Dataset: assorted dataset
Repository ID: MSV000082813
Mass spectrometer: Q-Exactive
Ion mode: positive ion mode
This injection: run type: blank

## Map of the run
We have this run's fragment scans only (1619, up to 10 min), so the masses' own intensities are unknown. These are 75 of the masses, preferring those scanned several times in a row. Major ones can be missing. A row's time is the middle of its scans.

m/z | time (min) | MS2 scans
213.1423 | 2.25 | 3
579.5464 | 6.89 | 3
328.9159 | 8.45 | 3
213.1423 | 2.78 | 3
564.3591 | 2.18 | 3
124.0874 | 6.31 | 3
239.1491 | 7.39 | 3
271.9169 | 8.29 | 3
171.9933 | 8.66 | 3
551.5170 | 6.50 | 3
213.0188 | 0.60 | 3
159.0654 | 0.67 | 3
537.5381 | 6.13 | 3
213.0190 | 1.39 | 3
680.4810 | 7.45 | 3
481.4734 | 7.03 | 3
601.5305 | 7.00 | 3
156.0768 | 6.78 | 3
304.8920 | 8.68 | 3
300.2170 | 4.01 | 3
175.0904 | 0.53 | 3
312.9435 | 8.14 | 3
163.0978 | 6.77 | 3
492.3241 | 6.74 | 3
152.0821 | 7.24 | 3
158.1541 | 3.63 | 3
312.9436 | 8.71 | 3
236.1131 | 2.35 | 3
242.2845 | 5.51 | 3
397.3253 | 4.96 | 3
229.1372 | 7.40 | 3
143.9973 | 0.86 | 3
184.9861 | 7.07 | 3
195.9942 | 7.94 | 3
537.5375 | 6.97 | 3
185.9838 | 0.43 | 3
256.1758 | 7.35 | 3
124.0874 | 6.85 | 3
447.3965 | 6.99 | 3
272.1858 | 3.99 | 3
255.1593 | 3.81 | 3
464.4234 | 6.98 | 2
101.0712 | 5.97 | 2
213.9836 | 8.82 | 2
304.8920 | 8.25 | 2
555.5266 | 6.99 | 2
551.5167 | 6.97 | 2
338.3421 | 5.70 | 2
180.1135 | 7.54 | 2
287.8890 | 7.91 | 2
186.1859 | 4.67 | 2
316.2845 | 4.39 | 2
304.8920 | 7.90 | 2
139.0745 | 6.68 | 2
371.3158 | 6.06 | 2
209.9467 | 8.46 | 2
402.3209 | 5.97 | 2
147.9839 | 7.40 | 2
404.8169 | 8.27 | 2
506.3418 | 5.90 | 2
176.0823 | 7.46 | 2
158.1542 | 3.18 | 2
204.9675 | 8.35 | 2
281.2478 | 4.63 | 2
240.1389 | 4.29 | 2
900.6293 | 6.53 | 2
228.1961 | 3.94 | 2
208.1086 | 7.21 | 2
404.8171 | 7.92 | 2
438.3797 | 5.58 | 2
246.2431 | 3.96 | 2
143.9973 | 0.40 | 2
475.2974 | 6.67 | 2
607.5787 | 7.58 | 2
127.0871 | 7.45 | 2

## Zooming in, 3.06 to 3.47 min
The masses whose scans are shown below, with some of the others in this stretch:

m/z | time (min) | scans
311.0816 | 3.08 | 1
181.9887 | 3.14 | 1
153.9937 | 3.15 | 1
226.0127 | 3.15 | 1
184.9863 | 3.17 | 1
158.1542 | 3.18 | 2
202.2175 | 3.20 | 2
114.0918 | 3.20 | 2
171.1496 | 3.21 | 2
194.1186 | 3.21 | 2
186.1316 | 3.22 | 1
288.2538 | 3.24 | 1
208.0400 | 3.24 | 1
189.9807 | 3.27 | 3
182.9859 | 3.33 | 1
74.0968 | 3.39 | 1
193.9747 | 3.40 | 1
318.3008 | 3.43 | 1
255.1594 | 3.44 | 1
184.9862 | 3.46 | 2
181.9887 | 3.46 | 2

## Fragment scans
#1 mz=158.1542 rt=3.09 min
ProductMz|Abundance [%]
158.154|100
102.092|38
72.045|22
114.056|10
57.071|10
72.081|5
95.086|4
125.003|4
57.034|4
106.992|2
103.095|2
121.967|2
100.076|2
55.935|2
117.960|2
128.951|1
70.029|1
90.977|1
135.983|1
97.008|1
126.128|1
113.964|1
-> C9H20NO+; most likely C9H19NO as [M+H]+. No structure assigned.
Annotated peaks:
m/z 57.034 C3H5O+
m/z 57.071 C4H9+
m/z 72.045 C3H6NO+
m/z 72.081 C4H10N+
m/z 95.086 C7H11+
m/z 100.076 C5H10NO+
m/z 102.092 C5H12NO+
m/z 158.154 C9H20NO+ (precursor)

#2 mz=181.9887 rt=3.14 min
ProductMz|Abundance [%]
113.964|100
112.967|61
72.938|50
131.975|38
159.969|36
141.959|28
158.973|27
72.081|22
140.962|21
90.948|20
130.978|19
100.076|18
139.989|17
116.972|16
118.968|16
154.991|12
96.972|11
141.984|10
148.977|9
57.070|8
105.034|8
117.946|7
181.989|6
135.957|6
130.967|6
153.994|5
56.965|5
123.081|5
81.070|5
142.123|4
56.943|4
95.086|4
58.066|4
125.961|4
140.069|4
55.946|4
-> Reads as inorganic or metal-containing ion.

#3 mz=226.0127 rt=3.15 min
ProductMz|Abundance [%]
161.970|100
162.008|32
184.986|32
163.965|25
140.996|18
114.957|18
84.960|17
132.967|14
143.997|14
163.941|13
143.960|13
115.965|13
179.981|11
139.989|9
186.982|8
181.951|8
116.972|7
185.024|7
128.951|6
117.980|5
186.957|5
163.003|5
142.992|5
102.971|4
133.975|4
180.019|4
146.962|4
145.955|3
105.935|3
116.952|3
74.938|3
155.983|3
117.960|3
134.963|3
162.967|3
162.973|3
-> Reads as inorganic or metal-containing ion.

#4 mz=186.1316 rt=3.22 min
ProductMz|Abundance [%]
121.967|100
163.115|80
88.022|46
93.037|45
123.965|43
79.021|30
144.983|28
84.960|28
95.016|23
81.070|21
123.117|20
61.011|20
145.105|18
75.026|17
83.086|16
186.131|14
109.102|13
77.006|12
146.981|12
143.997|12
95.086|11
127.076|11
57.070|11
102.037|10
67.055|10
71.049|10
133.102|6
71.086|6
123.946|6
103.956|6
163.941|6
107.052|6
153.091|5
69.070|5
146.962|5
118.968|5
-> Best ion formula, uncertain: C10H20NS+. Some main peaks are unassigned, so the spectrum may be mixed.

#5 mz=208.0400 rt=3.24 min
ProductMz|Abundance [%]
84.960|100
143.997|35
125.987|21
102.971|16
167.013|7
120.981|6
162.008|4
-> Reads as calcium adduct ion (CaC7H10N3O2+).

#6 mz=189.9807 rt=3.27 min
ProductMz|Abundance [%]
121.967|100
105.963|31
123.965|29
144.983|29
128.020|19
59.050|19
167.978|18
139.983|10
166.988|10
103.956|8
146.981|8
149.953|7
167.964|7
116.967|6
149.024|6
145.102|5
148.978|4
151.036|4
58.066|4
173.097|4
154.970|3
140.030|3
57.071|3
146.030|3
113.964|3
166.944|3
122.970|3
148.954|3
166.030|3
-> Reads as inorganic or metal-containing ion.

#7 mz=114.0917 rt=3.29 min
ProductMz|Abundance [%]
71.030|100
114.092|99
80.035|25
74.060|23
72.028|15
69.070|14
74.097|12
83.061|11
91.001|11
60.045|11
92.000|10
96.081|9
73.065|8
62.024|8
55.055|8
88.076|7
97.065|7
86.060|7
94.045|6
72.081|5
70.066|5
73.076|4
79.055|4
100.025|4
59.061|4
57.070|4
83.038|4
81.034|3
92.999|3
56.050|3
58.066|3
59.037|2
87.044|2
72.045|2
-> Best ion formula, uncertain: C6H12NO+. Some main peaks are unassigned, so the spectrum may be mixed.

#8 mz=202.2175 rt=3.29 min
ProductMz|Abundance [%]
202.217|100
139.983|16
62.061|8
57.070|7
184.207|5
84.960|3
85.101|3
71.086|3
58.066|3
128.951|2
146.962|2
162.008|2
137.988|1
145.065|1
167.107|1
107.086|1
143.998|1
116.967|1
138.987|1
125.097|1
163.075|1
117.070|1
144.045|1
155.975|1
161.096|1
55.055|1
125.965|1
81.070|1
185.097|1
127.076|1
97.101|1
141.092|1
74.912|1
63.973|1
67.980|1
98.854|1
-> Best ion formula, uncertain: C12H28NO+.
Possible structures for C12H27NO [M+H]+ (probability):
2-(2-methylnonylamino)ethanol, CCCCCCCC(C)CNCCO, p=10%
2-(decan-2-ylamino)ethanol, CCCCCCCCC(C)NCCO, p=4%
3-(nonan-2-ylamino)propan-1-ol, CCCCCCCC(C)NCCCO, p=4%
none of these, p=82%
Annotated peaks:
m/z 55.055 C4H7+
m/z 57.070 C4H9+
m/z 58.066 C3H8N+
m/z 62.061 C2H8NO+
m/z 71.086 C5H11+
m/z 81.070 C6H9+
m/z 85.101 C6H13+
m/z 97.101 C7H13+
m/z 184.207 C12H26N+
m/z 202.217 C12H28NO+ (precursor)

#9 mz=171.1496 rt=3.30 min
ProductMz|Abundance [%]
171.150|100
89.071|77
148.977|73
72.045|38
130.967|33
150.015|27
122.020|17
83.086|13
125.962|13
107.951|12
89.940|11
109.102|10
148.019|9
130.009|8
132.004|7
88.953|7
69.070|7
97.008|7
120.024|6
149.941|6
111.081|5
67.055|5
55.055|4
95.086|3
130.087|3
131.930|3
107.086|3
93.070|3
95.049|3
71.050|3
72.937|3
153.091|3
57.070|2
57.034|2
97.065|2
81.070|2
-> [M+H]+ of C9H18N2O; best candidate, uncertain: 3-Cyclohexyl-1,1-dimethylurea, CN(C)C(=O)NC1CCCCC1.

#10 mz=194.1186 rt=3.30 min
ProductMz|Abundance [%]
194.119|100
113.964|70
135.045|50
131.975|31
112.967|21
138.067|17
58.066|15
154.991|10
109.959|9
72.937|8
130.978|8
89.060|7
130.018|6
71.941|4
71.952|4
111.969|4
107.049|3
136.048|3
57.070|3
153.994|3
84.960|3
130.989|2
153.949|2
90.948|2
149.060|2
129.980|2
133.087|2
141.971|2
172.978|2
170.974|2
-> C11H16NO2+; most likely C11H15NO2 as [M+H]+. No structure assigned.

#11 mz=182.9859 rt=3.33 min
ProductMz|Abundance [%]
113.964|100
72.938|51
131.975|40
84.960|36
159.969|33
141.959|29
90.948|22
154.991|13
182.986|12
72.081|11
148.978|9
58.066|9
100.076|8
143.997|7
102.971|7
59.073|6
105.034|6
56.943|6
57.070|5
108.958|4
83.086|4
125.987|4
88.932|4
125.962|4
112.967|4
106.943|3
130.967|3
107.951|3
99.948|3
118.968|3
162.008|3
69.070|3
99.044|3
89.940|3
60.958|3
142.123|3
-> Reads as inorganic or metal-containing ion.

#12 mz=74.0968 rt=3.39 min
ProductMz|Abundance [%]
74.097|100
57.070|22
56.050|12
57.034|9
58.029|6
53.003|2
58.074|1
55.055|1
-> The ion is C4H12N+.

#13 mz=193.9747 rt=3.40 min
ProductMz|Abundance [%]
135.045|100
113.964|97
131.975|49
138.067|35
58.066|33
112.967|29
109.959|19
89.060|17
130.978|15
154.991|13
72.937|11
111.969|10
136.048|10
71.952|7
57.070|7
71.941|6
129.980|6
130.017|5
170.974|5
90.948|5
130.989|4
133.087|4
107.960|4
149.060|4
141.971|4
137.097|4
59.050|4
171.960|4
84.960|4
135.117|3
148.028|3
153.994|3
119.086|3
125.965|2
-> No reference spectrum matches. Formula: undetermined.

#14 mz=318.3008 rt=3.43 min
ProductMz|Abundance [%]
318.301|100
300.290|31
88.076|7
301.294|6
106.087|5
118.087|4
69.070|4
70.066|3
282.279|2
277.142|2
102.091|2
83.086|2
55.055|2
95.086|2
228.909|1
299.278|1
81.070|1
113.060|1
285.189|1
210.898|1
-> The ion is C18H40NO3+.
Annotated peaks:
m/z 55.055 C4H7+
m/z 69.070 C5H9+
m/z 70.066 C4H8N+
m/z 83.086 C6H11+
m/z 88.076 C4H10NO+
m/z 95.086 C7H11+
m/z 102.091 C5H12NO+
m/z 106.087 C4H12NO2+
m/z 118.087 C5H12NO2+
m/z 282.279 C18H36NO+
m/z 300.290 C18H38NO2+
m/z 318.301 C18H40NO3+ (precursor)

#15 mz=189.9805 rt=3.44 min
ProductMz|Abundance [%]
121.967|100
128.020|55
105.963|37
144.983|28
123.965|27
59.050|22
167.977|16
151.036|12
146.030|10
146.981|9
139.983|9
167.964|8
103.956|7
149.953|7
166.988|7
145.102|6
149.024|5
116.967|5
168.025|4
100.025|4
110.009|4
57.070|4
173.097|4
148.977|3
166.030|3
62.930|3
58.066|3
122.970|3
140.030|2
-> Reads as inorganic or metal-containing ion.

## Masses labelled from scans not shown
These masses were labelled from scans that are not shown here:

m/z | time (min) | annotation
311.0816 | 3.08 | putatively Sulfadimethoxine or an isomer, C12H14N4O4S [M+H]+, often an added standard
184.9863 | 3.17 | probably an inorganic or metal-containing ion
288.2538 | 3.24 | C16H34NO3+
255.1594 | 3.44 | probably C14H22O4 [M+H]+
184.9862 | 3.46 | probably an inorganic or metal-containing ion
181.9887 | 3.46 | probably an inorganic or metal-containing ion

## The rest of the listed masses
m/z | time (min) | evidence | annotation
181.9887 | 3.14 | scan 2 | probably an inorganic or metal-containing ion
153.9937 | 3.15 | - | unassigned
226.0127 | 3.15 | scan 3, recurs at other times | probably an inorganic or metal-containing ion (perhaps background, or a peak's tail)
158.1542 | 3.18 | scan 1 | probably C9H19NO [M+H]+
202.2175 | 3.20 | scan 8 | tentatively C12H28NO+
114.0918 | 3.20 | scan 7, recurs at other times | tentatively C6H12NO+ (the spectrum may be mixed) (perhaps background, or a peak's tail)
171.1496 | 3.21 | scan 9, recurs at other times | tentatively 3-Cyclohexyl-1,1-dimethylurea, C9H18N2O [M+H]+ (perhaps background, or a peak's tail)
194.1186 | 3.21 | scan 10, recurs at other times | probably C11H15NO2 [M+H]+ (perhaps background, or a peak's tail)
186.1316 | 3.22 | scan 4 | tentatively C10H20NS+ (the spectrum may be mixed)
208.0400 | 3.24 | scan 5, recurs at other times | probably a calcium adduct ion (perhaps background, or a peak's tail)
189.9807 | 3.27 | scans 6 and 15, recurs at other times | probably an inorganic or metal-containing ion (perhaps background, or a peak's tail)
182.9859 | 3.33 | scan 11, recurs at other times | probably an inorganic or metal-containing ion (perhaps background, or a peak's tail)
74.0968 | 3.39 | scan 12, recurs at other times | probably C4H12N+ (perhaps background, or a peak's tail)
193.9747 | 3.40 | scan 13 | unassigned
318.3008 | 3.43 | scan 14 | C18H40NO3+